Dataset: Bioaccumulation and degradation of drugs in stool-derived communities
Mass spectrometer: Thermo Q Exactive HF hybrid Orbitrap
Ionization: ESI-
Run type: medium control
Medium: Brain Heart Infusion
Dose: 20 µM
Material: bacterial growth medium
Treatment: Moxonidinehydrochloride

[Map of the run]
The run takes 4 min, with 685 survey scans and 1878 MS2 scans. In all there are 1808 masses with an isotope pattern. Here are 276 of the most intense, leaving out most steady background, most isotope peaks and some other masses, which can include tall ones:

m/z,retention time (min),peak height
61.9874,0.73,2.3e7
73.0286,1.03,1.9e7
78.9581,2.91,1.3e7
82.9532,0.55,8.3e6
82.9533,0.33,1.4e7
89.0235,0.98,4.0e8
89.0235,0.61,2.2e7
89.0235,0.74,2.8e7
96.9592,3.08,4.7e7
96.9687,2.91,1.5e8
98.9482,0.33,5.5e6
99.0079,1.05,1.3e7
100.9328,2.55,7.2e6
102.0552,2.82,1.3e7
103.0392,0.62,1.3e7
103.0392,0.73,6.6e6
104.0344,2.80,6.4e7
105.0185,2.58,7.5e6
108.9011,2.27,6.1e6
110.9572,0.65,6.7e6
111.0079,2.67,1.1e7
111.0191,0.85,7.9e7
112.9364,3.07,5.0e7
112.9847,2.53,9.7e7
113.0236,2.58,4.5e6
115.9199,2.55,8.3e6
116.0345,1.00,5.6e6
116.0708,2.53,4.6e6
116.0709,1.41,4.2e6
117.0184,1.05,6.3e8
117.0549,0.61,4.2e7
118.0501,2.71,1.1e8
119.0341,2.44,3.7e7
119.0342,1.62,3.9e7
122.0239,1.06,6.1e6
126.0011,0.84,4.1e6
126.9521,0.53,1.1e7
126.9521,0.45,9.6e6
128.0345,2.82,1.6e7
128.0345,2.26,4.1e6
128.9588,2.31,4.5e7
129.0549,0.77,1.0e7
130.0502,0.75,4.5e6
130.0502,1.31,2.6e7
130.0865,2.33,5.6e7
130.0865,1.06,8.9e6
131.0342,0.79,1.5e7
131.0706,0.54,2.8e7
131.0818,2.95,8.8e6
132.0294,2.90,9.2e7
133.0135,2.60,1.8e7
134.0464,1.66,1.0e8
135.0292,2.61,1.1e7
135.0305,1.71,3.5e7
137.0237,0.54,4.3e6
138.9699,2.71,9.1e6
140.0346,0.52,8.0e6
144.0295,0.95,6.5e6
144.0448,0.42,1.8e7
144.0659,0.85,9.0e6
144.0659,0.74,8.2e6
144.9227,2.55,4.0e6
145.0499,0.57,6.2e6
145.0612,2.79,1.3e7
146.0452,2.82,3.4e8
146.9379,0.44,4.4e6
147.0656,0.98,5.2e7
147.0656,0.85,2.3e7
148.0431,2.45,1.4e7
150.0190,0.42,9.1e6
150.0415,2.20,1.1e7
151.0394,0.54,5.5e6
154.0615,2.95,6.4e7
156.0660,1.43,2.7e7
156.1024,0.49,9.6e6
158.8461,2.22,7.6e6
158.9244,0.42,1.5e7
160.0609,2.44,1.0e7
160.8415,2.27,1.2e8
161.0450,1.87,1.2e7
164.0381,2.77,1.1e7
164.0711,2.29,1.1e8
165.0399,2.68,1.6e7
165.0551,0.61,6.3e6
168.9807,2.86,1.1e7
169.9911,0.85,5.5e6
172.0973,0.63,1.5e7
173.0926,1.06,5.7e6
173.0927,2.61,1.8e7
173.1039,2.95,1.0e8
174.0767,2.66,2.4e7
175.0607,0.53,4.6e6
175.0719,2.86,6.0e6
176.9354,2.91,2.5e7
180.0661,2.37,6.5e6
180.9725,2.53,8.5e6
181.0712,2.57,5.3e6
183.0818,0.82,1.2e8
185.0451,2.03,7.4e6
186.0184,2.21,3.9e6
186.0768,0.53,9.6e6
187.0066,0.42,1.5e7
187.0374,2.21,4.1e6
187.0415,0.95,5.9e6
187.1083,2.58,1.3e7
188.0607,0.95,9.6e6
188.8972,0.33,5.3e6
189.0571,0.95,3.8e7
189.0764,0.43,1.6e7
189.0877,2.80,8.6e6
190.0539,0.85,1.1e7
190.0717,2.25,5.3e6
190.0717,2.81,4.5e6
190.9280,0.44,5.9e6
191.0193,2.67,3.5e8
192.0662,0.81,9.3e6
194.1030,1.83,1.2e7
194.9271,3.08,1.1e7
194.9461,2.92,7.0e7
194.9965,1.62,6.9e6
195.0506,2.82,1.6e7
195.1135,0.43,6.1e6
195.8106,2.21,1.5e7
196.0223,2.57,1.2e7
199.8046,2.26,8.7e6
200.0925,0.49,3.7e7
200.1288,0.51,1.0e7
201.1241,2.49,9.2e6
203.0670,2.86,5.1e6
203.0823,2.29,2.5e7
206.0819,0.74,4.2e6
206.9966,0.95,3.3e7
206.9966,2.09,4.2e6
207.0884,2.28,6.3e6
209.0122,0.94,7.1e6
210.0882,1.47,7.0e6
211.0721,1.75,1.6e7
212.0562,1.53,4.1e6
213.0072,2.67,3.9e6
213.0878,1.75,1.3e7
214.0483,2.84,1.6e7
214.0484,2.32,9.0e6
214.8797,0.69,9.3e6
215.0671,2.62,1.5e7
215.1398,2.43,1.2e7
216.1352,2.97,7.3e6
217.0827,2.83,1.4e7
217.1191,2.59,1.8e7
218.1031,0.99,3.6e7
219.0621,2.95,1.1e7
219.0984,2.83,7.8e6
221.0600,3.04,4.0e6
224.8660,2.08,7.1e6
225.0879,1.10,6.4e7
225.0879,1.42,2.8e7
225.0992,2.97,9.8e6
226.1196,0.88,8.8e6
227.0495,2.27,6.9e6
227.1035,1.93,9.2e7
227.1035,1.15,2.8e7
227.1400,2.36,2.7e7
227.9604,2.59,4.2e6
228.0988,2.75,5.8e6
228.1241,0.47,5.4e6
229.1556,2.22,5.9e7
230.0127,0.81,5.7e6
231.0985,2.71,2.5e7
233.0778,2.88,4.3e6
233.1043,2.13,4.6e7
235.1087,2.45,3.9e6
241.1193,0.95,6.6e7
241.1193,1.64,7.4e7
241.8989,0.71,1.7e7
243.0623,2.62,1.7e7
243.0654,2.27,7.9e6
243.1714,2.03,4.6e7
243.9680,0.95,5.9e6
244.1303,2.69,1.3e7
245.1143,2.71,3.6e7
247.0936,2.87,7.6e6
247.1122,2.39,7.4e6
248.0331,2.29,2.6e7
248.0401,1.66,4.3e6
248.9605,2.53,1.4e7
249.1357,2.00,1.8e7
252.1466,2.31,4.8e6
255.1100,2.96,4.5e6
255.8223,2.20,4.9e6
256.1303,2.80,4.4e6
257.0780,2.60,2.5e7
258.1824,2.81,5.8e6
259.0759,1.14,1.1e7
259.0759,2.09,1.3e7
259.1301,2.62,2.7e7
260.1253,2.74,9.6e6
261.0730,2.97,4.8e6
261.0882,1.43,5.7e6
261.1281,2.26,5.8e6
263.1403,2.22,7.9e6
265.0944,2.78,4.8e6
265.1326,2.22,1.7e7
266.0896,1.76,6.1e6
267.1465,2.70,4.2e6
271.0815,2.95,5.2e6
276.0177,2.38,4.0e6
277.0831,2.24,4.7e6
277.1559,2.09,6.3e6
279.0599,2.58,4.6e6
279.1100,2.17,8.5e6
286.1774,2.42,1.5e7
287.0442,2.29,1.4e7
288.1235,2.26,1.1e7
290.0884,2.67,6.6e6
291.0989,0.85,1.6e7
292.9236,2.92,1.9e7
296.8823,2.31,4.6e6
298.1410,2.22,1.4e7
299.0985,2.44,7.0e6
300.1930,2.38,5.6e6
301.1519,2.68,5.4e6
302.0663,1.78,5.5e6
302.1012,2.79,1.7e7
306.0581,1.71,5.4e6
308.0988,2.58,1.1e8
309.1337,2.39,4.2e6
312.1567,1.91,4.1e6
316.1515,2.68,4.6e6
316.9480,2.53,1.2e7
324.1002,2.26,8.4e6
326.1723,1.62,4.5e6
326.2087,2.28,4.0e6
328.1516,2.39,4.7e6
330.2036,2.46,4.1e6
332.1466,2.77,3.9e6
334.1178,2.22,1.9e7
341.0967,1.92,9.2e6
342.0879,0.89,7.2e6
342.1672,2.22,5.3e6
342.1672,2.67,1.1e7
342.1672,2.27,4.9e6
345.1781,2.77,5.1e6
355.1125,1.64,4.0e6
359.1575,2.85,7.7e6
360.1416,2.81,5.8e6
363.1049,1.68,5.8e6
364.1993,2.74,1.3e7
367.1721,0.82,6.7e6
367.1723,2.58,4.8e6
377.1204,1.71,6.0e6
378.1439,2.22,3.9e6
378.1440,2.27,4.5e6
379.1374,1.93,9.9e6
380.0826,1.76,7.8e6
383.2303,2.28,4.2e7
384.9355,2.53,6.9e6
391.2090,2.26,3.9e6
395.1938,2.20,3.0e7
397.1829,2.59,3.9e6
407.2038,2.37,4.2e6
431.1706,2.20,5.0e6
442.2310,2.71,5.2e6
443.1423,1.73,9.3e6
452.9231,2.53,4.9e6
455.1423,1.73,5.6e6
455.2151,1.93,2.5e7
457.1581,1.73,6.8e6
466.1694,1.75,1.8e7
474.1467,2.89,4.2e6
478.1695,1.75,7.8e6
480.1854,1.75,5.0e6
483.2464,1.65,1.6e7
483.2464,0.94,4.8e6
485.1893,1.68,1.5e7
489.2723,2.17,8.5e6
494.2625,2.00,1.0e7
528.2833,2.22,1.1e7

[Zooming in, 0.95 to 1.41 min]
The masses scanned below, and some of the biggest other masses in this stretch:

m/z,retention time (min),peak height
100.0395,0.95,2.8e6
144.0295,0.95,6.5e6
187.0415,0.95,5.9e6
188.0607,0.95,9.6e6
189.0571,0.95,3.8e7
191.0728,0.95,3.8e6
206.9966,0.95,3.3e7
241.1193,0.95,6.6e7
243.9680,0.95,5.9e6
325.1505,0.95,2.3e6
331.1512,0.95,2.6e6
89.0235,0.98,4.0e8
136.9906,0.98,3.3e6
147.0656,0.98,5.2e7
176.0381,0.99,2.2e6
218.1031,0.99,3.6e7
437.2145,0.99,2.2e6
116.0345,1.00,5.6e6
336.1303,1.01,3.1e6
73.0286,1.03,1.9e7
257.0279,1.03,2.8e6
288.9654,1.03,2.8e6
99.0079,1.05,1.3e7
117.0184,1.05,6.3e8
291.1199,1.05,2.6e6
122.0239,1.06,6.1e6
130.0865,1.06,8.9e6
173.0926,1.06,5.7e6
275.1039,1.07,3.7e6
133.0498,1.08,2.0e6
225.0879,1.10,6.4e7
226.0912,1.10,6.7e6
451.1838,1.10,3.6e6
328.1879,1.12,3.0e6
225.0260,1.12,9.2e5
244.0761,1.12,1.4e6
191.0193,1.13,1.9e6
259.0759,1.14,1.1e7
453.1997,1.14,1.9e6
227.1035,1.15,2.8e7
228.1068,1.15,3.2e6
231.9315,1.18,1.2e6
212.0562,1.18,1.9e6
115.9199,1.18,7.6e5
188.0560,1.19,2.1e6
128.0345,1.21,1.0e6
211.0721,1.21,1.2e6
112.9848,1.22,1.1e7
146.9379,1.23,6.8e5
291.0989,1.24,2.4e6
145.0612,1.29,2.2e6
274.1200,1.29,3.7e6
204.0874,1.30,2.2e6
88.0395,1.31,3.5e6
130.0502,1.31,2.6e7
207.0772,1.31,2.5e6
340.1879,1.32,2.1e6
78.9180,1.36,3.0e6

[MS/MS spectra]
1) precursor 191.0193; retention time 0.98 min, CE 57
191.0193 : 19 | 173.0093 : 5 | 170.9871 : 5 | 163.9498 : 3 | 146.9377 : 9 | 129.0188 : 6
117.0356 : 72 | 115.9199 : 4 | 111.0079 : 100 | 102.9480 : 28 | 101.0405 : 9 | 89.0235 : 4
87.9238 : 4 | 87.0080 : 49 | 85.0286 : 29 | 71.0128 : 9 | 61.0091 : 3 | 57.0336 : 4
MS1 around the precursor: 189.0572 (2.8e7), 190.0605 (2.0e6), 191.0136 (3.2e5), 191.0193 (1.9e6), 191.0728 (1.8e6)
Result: [M-H]- of C6H8O7, probably Citric acid, O=C(O)CC(O)(CC(=O)O)C(=O)O. Class: Carboxylic acids and derivatives. The spectrum may be mixed.
Peak assignments:
- 191.0193 C6H7O7- (precursor)
- 173.0093 C6H5O6- (H2O lost)
- 129.0188 C5H5O4- (CH2O3 lost)
- 111.0079 C5H3O3- (CH4O4 lost)
- 89.0235 C3H5O3- (C3H2O4 lost)
- 87.0080 C3H3O3- (C3H4O4 lost)
- 85.0286 C4H5O2- (C2H2O5 lost)
- 71.0128 C3H3O2- (C3H4O5 lost)
- 57.0336 C3H5O- (C3H2O6 lost)
Ranked candidates for C6H8O7 [M-H]-:
- Citric acid, O=C(O)CC(O)(CC(=O)O)C(=O)O: 0.75
- 2-(dioxiran-3-ylmethyl)-2-hydroxybutanedioic acid, O=C(O)CC(O)(CC1OO1)C(=O)O: 0.05
- not listed: 0.20

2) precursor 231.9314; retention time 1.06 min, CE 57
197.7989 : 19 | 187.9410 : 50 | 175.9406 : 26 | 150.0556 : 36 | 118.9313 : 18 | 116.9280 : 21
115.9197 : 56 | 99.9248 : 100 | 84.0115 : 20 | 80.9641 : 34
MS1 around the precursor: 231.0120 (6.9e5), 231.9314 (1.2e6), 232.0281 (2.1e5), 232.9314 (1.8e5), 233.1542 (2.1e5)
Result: Reads as inorganic or metal-containing ion.

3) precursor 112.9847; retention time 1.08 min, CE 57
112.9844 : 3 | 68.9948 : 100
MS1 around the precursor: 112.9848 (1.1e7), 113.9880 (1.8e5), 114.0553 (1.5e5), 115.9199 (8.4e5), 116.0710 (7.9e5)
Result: [M-H]- of C2HF3O2, probably Trifluoroacetic acid, O=C(O)C(F)(F)F. Class: Carboxylic acids and derivatives. A better scan would help confirm this.
Peak assignments:
- 112.9844 C2F3O2- (precursor)
- 68.9948 CF3- (CO2 lost)
Ranked candidates for C2HF3O2 [M-H]-:
- Trifluoroacetic acid, O=C(O)C(F)(F)F: 0.76
- not listed: 0.24

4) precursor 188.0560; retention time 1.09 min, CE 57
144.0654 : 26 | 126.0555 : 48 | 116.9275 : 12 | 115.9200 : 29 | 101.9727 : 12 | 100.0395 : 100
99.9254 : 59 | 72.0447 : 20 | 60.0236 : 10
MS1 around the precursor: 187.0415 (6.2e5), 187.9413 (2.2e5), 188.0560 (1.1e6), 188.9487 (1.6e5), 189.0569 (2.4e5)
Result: Mass differences fit CO2 to 144.0654. No confident formula. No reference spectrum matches.

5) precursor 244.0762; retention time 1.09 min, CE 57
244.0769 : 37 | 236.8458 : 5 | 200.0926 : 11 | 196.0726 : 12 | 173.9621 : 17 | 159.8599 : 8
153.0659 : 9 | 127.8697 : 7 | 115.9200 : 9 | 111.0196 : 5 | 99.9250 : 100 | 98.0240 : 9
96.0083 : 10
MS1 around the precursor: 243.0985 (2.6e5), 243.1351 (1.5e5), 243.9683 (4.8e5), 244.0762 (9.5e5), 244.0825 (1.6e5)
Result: C9H14N3O3S-; most likely C9H15N3O3S as [M-H]-. No structure assigned. Much of the strong signal is not assigned to this ion.

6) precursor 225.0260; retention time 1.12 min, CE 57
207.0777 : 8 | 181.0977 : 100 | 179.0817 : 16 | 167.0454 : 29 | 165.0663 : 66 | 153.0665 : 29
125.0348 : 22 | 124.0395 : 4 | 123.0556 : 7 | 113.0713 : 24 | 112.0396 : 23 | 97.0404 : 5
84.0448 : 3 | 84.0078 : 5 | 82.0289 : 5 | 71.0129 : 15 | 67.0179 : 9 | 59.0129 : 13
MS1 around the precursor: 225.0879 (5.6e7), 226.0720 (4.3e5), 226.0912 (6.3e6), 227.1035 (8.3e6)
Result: No confident formula. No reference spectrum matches. The spectrum may be mixed.

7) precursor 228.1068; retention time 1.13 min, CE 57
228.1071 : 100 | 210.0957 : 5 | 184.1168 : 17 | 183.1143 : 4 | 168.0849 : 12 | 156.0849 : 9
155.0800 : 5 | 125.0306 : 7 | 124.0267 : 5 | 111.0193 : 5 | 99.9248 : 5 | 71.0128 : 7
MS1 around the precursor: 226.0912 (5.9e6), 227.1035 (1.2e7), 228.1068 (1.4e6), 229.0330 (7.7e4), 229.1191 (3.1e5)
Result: Ion formula probably C10H15N2O4-. What was isolated is the M+1 isotope of that ion.

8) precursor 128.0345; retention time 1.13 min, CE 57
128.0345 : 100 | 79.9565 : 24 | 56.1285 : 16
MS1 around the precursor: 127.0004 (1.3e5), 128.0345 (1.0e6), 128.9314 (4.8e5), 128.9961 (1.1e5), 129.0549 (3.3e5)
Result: Ion formula probably C5H6NO3-. A better scan would help confirm this.

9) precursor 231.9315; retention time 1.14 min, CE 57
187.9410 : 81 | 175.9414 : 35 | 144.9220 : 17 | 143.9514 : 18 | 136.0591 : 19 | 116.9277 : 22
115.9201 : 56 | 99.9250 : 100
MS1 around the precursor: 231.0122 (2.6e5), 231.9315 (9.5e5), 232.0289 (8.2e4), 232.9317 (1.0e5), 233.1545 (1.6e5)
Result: Reads as inorganic or metal-containing ion.

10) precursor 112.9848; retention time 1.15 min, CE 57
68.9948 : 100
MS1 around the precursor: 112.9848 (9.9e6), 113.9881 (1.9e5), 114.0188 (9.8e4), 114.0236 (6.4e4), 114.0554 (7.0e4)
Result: [M-H]- of C2HF3O2, probably Trifluoroacetic acid, O=C(O)C(F)(F)F. A better scan would help confirm this.
Peak assignments:
- 68.9948 CF3- (CO2 lost)
Ranked candidates for C2HF3O2 [M-H]-:
- Trifluoroacetic acid, O=C(O)C(F)(F)F: 0.76
- not listed: 0.24

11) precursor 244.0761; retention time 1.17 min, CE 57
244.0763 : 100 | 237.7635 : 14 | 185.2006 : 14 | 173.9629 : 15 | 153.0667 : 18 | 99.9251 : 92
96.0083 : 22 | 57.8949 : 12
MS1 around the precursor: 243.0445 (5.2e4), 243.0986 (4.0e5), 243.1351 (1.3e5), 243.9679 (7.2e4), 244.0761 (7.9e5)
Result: Ion formula probably C9H14N3O3S-. A better scan would help confirm this. Much of the strong signal is not assigned to this ion.

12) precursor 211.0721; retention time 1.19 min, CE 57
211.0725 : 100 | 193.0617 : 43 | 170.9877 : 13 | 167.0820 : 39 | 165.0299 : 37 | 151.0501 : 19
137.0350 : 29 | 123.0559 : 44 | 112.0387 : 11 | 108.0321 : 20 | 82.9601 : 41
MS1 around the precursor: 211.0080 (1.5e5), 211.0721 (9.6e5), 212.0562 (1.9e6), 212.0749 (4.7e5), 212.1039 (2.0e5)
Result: Mass differences fit H2O to 193.0617, CO2 to 167.0820, C2H6O to 165.0299, C2H4O2 to 151.0501. No confident formula. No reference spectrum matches.

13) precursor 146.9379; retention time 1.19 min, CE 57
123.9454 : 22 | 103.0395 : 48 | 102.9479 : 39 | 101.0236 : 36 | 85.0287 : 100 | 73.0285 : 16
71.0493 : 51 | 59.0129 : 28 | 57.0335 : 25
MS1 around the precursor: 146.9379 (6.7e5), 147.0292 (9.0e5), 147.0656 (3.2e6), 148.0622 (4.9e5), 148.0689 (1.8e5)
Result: Mass differences fit CO2 to 102.9479. No confident formula. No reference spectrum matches. The spectrum may be mixed.

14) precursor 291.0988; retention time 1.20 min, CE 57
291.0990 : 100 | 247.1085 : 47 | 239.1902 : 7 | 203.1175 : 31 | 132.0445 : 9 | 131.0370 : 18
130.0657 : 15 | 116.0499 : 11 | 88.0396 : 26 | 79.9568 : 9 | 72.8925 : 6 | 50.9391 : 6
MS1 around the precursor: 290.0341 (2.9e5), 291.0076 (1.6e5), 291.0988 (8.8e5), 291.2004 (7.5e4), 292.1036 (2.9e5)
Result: Ion formula probably C14H15N2O5-.
Peak assignments:
- 291.0990 C14H15N2O5- (precursor)
- 247.1085 C13H15N2O3- (CO2 lost)
- 203.1175 C12H15N2O- (C2O4 lost)
- 132.0445 C8H6NO- (C6H9NO4 lost)
- 130.0657 C9H8N- (C5H7NO5 lost)
- 116.0499 C8H6N- (C6H9NO5 lost)
- 88.0396 C3H6NO2-

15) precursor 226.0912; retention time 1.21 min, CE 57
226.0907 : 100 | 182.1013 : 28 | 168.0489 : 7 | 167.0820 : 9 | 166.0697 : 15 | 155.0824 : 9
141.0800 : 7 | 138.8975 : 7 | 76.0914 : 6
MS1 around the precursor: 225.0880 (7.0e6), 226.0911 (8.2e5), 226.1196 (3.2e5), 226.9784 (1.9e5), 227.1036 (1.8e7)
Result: Ion formula probably C7H16NO7-. A better scan would help confirm this.
Peak assignments:
- 226.0907 C7H16NO7- (precursor)
- 182.1013 C6H16NO5- (CO2 lost)
- 168.0489 C4H10NO6- (C3H6O lost)
- 166.0697 C5H12NO5- (C2H4O2 lost)

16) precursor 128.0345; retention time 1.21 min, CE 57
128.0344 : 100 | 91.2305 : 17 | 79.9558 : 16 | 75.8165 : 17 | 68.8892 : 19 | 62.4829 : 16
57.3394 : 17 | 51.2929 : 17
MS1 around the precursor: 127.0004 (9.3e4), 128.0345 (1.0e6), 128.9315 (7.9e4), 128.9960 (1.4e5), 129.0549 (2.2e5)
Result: Ion formula probably C5H6NO3-. A better scan would help confirm this. Much of the strong signal is not assigned to this ion.

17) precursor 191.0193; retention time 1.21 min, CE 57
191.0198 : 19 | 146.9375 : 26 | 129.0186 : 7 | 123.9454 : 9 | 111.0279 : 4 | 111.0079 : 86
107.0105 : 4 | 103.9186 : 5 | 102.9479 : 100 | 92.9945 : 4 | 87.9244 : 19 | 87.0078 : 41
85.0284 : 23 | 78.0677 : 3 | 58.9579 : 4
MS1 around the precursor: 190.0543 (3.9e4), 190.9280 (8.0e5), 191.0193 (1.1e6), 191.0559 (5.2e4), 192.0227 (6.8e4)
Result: [M-H]- of C6H8O7, probably Citric acid, O=C(O)CC(O)(CC(=O)O)C(=O)O. Class: Carboxylic acids and derivatives.
Peak assignments:
- 191.0198 C6H7O7- (precursor)
- 129.0186 C5H5O4- (CH2O3 lost)
- 111.0079 C5H3O3- (CH4O4 lost)
- 87.0078 C3H3O3- (C3H4O4 lost)
- 85.0284 C4H5O2- (C2H2O5 lost)
Ranked candidates for C6H8O7 [M-H]-:
- Citric acid, O=C(O)CC(O)(CC(=O)O)C(=O)O: 0.87
- not listed: 0.13

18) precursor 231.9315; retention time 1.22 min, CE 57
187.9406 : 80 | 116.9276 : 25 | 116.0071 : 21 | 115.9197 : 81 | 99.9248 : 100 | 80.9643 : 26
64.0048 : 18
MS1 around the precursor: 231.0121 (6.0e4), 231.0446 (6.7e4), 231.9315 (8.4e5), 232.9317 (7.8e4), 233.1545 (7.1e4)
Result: Reads as inorganic or metal-containing ion.

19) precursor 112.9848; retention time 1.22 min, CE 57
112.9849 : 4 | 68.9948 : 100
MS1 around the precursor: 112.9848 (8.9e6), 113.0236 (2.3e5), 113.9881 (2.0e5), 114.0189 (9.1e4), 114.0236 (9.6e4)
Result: [M-H]- of C2HF3O2, probably Trifluoroacetic acid, O=C(O)C(F)(F)F. Class: Carboxylic acids and derivatives. A better scan would help confirm this.
Peak assignments:
- 112.9849 C2F3O2- (precursor)
- 68.9948 CF3- (CO2 lost)
Ranked candidates for C2HF3O2 [M-H]-:
- Trifluoroacetic acid, O=C(O)C(F)(F)F: 0.78
- not listed: 0.22

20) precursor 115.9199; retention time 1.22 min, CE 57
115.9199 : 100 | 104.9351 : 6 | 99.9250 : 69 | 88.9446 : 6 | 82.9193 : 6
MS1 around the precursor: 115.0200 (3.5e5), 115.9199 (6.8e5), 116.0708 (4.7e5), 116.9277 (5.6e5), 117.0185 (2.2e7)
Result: Reads as inorganic or metal-containing ion.

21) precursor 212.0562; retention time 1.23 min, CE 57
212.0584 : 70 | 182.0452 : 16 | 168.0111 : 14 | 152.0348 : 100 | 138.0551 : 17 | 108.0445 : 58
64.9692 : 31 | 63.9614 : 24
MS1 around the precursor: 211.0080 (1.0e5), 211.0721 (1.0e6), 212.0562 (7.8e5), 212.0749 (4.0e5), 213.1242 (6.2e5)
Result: Mass differences fit CH2O to 182.0452, C2H4O2 to 152.0348, C2H2O3 to 138.0551. No confident formula. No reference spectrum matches.

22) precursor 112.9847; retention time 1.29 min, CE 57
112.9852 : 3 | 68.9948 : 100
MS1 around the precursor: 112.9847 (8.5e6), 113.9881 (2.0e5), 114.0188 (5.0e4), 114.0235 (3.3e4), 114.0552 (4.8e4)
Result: [M-H]- of C2HF3O2, probably Trifluoroacetic acid, O=C(O)C(F)(F)F. Class: Carboxylic acids and derivatives. A better scan would help confirm this.
Peak assignments:
- 112.9852 C2F3O2- (precursor)
- 68.9948 CF3- (CO2 lost)
Ranked candidates for C2HF3O2 [M-H]-:
- Trifluoroacetic acid, O=C(O)C(F)(F)F: 0.77
- not listed: 0.23

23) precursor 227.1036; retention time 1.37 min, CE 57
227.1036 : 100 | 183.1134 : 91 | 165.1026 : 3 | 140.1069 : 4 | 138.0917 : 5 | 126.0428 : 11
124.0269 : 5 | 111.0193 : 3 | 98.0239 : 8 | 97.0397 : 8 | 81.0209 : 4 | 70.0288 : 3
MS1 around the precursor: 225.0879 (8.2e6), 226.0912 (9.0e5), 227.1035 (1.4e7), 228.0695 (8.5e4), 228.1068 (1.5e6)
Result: Ion formula C10H15N2O4-; adduct and structure open. Possibly formed in the source.
Peak assignments:
- 227.1036 C10H15N2O4- (precursor)
- 183.1134 C9H15N2O2- (CO2 lost)
- 140.1069 C8H14NO- (C2HNO3 lost)
- 138.0917 C8H12NO- (C2H3NO3 lost)
- 98.0239 C4H4NO2- (C6H11NO2 lost)
- 97.0397 C4H5N2O- (C6H10O3 lost)

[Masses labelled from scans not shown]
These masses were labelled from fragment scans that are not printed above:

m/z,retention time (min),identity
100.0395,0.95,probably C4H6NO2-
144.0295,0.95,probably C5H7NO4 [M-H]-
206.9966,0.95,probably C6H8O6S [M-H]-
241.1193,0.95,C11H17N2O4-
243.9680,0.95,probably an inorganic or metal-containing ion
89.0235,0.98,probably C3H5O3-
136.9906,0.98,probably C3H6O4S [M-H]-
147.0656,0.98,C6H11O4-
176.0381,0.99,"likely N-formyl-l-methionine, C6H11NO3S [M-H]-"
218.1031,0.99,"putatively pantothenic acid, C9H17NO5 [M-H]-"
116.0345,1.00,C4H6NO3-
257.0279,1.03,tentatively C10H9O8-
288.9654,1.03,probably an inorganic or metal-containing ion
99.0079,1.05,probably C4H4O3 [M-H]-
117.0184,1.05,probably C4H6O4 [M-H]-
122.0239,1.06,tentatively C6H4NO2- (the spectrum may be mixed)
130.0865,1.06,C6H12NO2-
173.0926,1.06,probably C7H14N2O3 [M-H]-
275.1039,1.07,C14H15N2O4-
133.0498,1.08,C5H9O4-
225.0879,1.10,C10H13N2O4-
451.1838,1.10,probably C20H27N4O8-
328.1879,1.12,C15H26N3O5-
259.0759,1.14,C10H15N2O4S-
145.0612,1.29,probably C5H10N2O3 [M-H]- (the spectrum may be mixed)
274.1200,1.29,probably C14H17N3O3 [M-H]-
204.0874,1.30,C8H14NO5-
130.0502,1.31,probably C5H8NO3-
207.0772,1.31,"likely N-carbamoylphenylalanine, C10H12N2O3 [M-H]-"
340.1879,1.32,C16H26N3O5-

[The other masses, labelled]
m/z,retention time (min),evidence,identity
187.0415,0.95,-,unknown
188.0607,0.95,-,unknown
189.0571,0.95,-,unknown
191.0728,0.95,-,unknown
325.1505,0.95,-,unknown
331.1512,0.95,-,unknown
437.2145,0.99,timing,probably [2M-H]- of the molecule that gives 218.1031 (putatively pantothenic acid)
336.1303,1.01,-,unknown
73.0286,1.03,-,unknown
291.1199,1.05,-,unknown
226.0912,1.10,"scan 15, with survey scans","probably an isotope peak of 225.0879, and not the ion that its scan alone suggests"
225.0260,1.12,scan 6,unknown
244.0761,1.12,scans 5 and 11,probably C9H15N3O3S [M-H]- (the spectrum may be mixed)
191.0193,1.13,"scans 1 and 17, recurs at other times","likely Citric acid, C6H8O7 [M-H]- (the spectrum may be mixed) (perhaps background, or a peak's tail)"
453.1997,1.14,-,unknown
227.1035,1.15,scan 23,C10H15N2O4-
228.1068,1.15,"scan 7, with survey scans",probably an isotope peak of 227.1035
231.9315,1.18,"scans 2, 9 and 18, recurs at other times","probably an inorganic or metal-containing ion (perhaps background, or a peak's tail)"
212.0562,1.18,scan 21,unknown
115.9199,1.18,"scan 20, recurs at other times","probably an inorganic or metal-containing ion (perhaps background, or a peak's tail)"
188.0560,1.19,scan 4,unknown
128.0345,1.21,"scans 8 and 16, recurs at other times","tentatively C5H6NO3- (perhaps background, or a peak's tail)"
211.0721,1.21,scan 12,unknown
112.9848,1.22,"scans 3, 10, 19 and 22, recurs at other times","likely Trifluoroacetic acid, C2HF3O2 [M-H]-, usually a lab contaminant (perhaps background, or a peak's tail)"
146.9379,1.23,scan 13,unknown
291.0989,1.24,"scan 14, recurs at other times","tentatively C14H15N2O5- (perhaps background, or a peak's tail)"
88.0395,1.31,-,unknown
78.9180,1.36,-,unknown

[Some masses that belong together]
- At 0.99 min, 2 masses probably come from one molecule, putatively pantothenic acid (C9H17NO5): 218.1031 [M-H]- and 437.2145 [2M-H]-.